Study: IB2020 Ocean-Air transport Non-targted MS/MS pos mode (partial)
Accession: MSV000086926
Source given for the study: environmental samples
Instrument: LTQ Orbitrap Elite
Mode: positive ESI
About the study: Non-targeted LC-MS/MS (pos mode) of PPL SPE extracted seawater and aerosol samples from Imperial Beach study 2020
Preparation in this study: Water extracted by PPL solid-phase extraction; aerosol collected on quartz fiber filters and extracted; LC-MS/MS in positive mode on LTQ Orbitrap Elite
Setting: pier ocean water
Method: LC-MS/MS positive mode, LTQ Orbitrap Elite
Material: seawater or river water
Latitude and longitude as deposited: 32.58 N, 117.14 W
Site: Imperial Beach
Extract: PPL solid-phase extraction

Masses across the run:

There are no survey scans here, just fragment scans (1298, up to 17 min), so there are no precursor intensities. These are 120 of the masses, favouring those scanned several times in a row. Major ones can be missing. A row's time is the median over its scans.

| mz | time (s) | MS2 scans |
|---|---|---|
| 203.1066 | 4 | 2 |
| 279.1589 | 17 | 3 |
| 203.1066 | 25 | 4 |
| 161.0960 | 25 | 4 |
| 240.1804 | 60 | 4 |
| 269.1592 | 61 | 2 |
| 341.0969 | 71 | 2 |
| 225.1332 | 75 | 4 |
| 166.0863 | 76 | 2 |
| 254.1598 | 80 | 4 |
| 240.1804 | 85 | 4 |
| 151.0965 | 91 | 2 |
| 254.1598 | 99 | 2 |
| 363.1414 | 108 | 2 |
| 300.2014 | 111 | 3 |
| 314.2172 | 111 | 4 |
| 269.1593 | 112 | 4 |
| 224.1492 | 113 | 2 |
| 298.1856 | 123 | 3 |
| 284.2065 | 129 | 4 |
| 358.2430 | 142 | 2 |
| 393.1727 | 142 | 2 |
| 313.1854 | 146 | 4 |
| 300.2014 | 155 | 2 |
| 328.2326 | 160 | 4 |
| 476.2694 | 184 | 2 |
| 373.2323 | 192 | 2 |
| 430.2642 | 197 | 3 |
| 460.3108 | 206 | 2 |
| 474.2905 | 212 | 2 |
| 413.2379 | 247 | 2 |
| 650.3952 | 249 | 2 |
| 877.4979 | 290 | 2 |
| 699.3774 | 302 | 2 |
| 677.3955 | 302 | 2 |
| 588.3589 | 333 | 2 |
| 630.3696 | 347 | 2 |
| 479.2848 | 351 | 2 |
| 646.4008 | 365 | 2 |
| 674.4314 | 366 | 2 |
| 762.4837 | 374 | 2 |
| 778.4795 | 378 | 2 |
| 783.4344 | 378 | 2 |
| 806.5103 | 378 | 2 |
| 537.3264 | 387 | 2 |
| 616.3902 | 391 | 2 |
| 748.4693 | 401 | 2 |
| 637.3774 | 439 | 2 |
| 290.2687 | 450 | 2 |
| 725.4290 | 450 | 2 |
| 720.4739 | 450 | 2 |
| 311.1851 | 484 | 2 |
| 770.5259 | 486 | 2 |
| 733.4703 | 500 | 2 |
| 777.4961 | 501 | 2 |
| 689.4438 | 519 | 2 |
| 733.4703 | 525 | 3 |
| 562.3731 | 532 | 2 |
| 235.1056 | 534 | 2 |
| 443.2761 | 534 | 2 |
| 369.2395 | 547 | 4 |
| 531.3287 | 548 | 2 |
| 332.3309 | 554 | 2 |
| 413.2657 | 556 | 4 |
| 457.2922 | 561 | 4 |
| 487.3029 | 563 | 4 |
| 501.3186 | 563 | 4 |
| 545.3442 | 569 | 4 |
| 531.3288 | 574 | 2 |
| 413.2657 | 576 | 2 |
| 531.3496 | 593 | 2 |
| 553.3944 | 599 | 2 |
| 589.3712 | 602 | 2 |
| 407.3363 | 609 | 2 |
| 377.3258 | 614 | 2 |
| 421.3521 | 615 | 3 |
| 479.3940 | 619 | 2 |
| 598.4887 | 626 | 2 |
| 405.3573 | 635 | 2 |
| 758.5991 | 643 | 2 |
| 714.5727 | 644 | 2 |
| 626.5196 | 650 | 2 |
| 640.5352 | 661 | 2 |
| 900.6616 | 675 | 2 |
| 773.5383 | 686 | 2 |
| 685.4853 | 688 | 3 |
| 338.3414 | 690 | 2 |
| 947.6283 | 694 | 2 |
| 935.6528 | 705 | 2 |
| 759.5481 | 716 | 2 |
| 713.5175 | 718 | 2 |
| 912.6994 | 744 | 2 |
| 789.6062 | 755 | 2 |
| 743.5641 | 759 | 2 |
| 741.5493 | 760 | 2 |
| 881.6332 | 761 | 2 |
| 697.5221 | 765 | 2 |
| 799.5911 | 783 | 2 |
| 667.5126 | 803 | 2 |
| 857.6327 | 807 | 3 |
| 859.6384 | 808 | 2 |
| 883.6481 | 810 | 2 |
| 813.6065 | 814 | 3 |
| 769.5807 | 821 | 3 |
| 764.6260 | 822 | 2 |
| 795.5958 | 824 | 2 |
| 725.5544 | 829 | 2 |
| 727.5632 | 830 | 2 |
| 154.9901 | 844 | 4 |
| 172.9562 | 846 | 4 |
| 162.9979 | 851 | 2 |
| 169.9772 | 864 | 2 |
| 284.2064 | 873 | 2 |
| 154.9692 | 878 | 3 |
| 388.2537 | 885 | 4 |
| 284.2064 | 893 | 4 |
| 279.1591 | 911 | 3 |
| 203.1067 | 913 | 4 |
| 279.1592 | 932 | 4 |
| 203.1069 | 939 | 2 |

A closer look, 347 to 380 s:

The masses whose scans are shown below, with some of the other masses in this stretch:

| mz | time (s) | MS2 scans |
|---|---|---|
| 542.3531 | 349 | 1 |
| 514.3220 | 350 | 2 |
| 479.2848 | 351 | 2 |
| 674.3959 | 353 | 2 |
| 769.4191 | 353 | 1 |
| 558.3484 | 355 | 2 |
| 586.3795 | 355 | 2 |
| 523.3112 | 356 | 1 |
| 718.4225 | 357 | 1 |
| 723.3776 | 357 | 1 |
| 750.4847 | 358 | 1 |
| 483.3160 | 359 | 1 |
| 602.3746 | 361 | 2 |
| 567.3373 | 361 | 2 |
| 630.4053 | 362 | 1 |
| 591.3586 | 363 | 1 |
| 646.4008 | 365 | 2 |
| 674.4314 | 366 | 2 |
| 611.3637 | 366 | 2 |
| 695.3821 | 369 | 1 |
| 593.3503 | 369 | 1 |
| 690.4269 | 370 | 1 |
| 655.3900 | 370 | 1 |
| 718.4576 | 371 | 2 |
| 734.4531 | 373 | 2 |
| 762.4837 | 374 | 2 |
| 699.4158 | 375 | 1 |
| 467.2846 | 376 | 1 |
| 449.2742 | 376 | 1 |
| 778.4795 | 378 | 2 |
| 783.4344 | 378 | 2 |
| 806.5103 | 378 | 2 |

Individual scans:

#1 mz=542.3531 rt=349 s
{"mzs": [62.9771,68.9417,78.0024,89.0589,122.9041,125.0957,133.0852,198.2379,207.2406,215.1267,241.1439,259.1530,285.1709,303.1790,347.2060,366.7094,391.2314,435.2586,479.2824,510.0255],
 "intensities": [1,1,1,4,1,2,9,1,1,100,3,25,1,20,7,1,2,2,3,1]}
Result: Ion C25H52NO11+, likely [M+NH4]+ of C25H48O11; structure open.
Annotated peaks:
  m/z 89.0589 C4H9O2+
  m/z 215.1267 C11H19O4+
  m/z 259.1530 C13H23O5+

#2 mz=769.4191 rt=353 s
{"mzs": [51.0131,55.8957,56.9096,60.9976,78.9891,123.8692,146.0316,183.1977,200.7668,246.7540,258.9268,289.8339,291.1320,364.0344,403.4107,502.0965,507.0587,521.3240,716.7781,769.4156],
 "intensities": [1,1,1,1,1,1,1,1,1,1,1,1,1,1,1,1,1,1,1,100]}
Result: Ion formula probably C34H66NaO17+. Another ion of the same compound would help confirm this.

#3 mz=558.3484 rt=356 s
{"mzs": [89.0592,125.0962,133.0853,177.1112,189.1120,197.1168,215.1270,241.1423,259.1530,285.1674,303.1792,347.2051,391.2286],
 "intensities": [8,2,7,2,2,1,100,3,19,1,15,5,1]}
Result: Ion C25H52NO12+, likely [M+NH4]+ of C25H48O12; structure open.
Possible structures for C25H48O12 [M+NH4]+ (probability):
  13% O=C(O)CCCCCCCC(=O)OCCOCCOCCOCCOCCOCCOCCOCCO (in silico)
  9% O=C(CCCCCCCC(=O)OCCOCCOCCOCCO)OCCOCCOCCOCCO (in silico)
  78% none of these
Annotated peaks:
  m/z 89.0592 C4H9O2+
  m/z 215.1270 C11H19O4+
  m/z 259.1530 C13H23O5+
  m/z 303.1792 C15H27O6+

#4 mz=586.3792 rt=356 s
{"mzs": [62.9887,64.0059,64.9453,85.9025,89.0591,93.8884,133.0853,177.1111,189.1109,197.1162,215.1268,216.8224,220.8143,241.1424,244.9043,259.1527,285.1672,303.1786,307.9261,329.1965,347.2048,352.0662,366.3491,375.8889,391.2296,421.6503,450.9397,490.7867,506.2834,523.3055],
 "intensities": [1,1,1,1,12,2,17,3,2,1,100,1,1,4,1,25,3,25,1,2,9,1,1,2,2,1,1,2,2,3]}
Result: Ion C27H56NO12+, likely [M+NH4]+ of C27H52O12; structure open.
Annotated peaks:
  m/z 89.0591 C4H9O2+
  m/z 215.1268 C11H19O4+
  m/z 241.1424 C13H21O4+
  m/z 259.1527 C13H23O5+
  m/z 303.1786 C15H27O6+

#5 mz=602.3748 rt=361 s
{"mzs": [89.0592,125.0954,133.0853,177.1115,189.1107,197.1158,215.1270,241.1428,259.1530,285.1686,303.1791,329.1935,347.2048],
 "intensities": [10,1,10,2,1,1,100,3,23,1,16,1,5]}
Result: Ion C27H56NO13+, likely [M+NH4]+ of C27H52O13; structure open.
Possible structures for C27H52O13 [M+NH4]+ (probability):
  15% O=C(O)CCCCCCCC(=O)OCCOCCOCCOCCOCCOCCOCCOCCOCCO (in silico)
  7% O=C(CCCCCCCC(=O)OCCOCCOCCOCCOCCO)OCCOCCOCCOCCO (in silico)
  78% none of these
Annotated peaks:
  m/z 89.0592 C4H9O2+
  m/z 215.1270 C11H19O4+
  m/z 259.1530 C13H23O5+
  m/z 303.1791 C15H27O6+

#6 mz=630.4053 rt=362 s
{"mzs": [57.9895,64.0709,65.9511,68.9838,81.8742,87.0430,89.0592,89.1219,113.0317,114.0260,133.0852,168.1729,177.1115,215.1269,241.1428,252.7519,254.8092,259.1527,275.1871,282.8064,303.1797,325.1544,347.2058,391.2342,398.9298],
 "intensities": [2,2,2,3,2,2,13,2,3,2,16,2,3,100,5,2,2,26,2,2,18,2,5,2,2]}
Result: Ion C29H60NO13+, likely [M+NH4]+ of C29H56O13; structure open.
Annotated peaks:
  m/z 89.0592 C4H9O2+
  m/z 215.1269 C11H19O4+
  m/z 241.1428 C13H21O4+
  m/z 259.1527 C13H23O5+
  m/z 303.1797 C15H27O6+

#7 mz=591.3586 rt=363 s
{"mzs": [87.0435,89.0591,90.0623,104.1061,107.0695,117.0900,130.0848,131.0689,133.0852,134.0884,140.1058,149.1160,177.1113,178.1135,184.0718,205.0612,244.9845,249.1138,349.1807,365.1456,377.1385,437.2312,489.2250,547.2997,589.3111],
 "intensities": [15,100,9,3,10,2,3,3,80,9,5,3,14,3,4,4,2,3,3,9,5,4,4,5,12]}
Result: [M+H]+ of C26H54O14: HO-PEG13-OH, OCCOCCOCCOCCOCCOCCOCCOCCOCCOCCOCCOCCOCCO. Class: Organooxygen compounds.
Possible structures for C26H54O14 [M+H]+ (probability):
  93% HO-PEG13-OH, OCCOCCOCCOCCOCCOCCOCCOCCOCCOCCOCCOCCOCCO
  7% none of these
Annotated peaks:
  m/z 87.0435 C4H7O2+
  m/z 89.0591 C4H9O2+ (piece *CCOCCO)
  m/z 107.0695 C4H11O3+ (piece *OCCOCCO)
  m/z 177.1113 C8H17O4+ (piece *CCOCCOCCOCCO)

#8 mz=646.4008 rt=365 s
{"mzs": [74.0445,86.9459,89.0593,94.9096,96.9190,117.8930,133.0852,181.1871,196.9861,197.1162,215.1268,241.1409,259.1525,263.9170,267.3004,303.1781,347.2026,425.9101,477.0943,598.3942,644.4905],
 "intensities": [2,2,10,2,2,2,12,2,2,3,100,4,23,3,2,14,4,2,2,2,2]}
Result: Ion C29H60NO14+, likely [M+NH4]+ of C29H56O14; structure open.
Possible structures for C29H56O14 [M+NH4]+ (probability):
  16% O=C(O)CCCCCCCC(=O)OCCOCCOCCOCCOCCOCCOCCOCCOCCOCCO (in silico)
  84% none of these
Annotated peaks:
  m/z 89.0593 C4H9O2+
  m/z 215.1268 C11H19O4+
  m/z 259.1525 C13H23O5+
  m/z 303.1781 C15H27O6+

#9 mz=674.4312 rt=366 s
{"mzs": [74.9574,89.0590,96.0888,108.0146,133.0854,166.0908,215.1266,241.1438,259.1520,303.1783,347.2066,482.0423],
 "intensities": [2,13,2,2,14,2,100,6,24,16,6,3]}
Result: Ion C31H64NO14+, likely [M+NH4]+ of C31H60O14; structure open.
Annotated peaks:
  m/z 89.0590 C4H9O2+
  m/z 215.1266 C11H19O4+
  m/z 259.1520 C13H23O5+
  m/z 303.1783 C15H27O6+

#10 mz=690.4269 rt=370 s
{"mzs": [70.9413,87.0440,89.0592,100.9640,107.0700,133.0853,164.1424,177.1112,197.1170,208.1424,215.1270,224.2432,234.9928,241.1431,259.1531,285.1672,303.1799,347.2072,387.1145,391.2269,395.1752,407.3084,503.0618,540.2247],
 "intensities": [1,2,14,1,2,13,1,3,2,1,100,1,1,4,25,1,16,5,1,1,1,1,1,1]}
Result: Ion C31H64NO15+, likely [M+NH4]+ of C31H60O15; structure open.
Possible structures for C31H60O15 [M+NH4]+ (probability):
  20% O=C(O)CCCCCCCC(=O)OCCOCCOCCOCCOCCOCCOCCOCCOCCOCCOCCO (in silico)
  80% none of these
Annotated peaks:
  m/z 89.0592 C4H9O2+
  m/z 215.1270 C11H19O4+
  m/z 241.1431 C13H21O4+
  m/z 259.1531 C13H23O5+

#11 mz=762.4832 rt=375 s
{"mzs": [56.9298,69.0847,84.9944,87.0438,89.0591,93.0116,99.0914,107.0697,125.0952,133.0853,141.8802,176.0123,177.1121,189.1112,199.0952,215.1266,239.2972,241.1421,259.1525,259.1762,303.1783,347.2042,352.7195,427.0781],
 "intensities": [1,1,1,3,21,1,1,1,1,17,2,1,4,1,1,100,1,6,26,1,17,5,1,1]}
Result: Ion C35H72NO16+, likely [M+NH4]+ of C35H68O16; structure open.
Annotated peaks:
  m/z 89.0591 C4H9O2+
  m/z 177.1121 C8H17O4+
  m/z 215.1266 C11H19O4+
  m/z 241.1421 C13H21O4+
  m/z 259.1525 C13H23O5+
  m/z 303.1783 C15H27O6+
  m/z 347.2042 C17H31O7+

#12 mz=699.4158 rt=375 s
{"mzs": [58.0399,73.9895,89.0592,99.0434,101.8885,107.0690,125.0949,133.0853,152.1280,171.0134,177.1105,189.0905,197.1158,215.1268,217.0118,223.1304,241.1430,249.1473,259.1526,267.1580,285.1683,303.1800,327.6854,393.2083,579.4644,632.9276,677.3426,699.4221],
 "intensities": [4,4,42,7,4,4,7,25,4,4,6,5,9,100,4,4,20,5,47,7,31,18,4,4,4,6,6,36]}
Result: Ion formula probably C33H63O15+. Another ion of the same compound would help confirm this.
Annotated peaks:
  m/z 89.0592 C4H9O2+
  m/z 99.0434 C5H7O2+
  m/z 125.0949 C8H13O+
  m/z 177.1105 C8H17O4+
  m/z 189.0905 C12H13O2+
  m/z 197.1158 C11H17O3+
  m/z 215.1268 C11H19O4+
  m/z 241.1430 C13H21O4+
  m/z 249.1473 C15H21O3+
  m/z 259.1526 C13H23O5+
  m/z 267.1580 C15H23O4+
  m/z 285.1683 C15H25O5+

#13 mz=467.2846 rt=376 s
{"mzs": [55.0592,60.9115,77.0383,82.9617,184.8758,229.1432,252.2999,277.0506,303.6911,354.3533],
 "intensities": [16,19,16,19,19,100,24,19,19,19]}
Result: Ion formula probably C22H43O10+. Another ion of the same compound would help confirm this.

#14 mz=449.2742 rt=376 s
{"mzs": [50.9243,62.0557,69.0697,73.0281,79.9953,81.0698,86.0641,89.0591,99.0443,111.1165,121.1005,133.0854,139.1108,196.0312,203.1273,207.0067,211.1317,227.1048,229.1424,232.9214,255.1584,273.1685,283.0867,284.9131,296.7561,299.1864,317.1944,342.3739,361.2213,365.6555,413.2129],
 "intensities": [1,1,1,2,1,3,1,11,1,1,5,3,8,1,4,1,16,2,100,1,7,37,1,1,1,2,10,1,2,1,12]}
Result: Candidate ion formulas, none certain: C22H41O9+, score 0.79. Top candidate: [M+H]+ of C22H40O9. If C22H41O9+: assigned ions: 317.1944 C16H29O6+, 273.1685 C14H25O5+, 255.1584 C14H23O4+, 229.1424 C12H21O4+, 211.1317 C12H19O3+, 203.1273 C10H19O4+, 139.1108 C9H15O+, 121.1005 C9H13+, 89.0591 C4H9O2+. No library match.

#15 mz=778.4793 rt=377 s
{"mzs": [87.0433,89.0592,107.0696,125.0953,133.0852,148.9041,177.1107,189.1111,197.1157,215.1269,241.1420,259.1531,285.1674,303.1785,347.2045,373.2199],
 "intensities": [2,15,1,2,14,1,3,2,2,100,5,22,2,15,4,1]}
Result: Ion C35H72NO17+, likely [M+NH4]+ of C35H68O17; structure open.
Possible structures for C35H68O17 [M+NH4]+ (probability):
  22% O=C(O)CCCCCCCC(=O)OCCOCCOCCOCCOCCOCCOCCOCCOCCOCCOCCOCCOCCO (in silico)
  78% none of these
Annotated peaks:
  m/z 89.0592 C4H9O2+
  m/z 215.1269 C11H19O4+
  m/z 241.1420 C13H21O4+
  m/z 259.1531 C13H23O5+
  m/z 303.1785 C15H27O6+
  m/z 347.2045 C17H31O7+

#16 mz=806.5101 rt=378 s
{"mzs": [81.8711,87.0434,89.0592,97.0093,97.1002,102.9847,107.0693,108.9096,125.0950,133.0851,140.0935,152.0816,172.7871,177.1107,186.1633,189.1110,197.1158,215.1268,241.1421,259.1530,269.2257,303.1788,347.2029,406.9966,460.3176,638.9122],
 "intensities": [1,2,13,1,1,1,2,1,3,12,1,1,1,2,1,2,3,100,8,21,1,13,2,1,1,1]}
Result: Ion formula probably C37H76NO17+.
Annotated peaks:
  m/z 89.0592 C4H9O2+
  m/z 215.1268 C11H19O4+
  m/z 241.1421 C13H21O4+
  m/z 259.1530 C13H23O5+
  m/z 303.1788 C15H27O6+

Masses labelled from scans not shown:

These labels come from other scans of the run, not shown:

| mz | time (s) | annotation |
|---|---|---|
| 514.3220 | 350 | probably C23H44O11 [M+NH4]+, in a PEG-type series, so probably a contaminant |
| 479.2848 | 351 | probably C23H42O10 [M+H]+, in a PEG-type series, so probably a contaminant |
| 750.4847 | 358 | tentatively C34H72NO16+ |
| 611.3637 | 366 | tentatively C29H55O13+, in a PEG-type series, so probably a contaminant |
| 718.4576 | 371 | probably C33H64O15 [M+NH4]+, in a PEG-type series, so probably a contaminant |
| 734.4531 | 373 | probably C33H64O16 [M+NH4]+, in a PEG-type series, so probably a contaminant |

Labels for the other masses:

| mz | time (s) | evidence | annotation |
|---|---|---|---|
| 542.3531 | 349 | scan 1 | probably C25H48O11 [M+NH4]+, in a PEG-type series, so probably a contaminant |
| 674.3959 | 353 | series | likely a PEG-type polymer or detergent, in a series 44.026 Da apart in neutral mass |
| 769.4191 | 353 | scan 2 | tentatively C34H66NaO17+ |
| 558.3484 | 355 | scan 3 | probably C25H48O12 [M+NH4]+, in a PEG-type series, so probably a contaminant |
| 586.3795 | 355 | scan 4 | probably C27H52O12 [M+NH4]+, in a PEG-type series, so probably a contaminant |
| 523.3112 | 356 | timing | probably [M+H-H2O]+ of the molecule that gives 558.3484 (C25H48O12), in a PEG-type series, so probably a contaminant |
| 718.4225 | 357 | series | likely a PEG-type polymer or detergent, in a series 44.026 Da apart in neutral mass |
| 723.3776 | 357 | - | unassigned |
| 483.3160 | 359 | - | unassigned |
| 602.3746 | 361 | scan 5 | probably C27H52O13 [M+NH4]+, in a PEG-type series, so probably a contaminant |
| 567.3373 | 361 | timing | probably [M+H-H2O]+ of the molecule that gives 602.3746 (C27H52O13), in a PEG-type series, so probably a contaminant |
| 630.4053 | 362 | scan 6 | probably C29H56O13 [M+NH4]+, in a PEG-type series, so probably a contaminant |
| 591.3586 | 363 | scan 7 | HO-PEG13-OH, C26H54O14 [M+H]+, usually a lab contaminant |
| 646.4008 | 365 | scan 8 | probably C29H56O14 [M+NH4]+, in a PEG-type series, so probably a contaminant |
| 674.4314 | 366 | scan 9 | probably C31H60O14 [M+NH4]+, in a PEG-type series, so probably a contaminant |
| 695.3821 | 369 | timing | probably [M+Na]+ of the molecule that gives 690.4269 (C31H60O15), in a PEG-type series, so probably a contaminant |
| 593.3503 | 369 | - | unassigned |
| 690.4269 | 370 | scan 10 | probably C31H60O15 [M+NH4]+, in a PEG-type series, so probably a contaminant |
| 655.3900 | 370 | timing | probably [M+H-H2O]+ of the molecule that gives 690.4269 (C31H60O15), in a PEG-type series, so probably a contaminant |
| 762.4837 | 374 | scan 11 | probably C35H68O16 [M+NH4]+, in a PEG-type series, so probably a contaminant |
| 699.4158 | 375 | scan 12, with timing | probably [M+H-H2O]+ of the molecule that gives 734.4531 (C33H64O16), in a PEG-type series, so probably a contaminant |
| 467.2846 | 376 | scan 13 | tentatively C22H43O10+, in a PEG-type series, so probably a contaminant |
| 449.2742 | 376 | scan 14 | unassigned |
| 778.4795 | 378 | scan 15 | probably C35H68O17 [M+NH4]+, in a PEG-type series, so probably a contaminant |
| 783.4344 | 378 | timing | probably [M+Na]+ of the molecule that gives 778.4795 (C35H68O17), in a PEG-type series, so probably a contaminant |
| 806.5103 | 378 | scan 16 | tentatively C37H76NO17+, in a PEG-type series, so probably a contaminant |

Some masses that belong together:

- At 355 s, 2 masses probably come from one molecule, C25H48O12, in a PEG-type series, so probably a contaminant: 558.3484 [M+NH4]+ and 523.3112 [M+H-H2O]+.
- At 361 s, 2 masses probably come from one molecule, C27H52O13, in a PEG-type series, so probably a contaminant: 602.3746 [M+NH4]+ and 567.3373 [M+H-H2O]+.
- At 370 s, 3 masses probably come from one molecule, C31H60O15, in a PEG-type series, so probably a contaminant: 690.4269 [M+NH4]+, 695.3821 [M+Na]+ and 655.3900 [M+H-H2O]+.
- At 373 s, 2 masses probably come from one molecule, C33H64O16, in a PEG-type series, so probably a contaminant: 734.4531 [M+NH4]+ and 699.4158 [M+H-H2O]+.
- At 378 s, 2 masses probably come from one molecule, C35H68O17, in a PEG-type series, so probably a contaminant: 778.4795 [M+NH4]+ and 783.4344 [M+Na]+.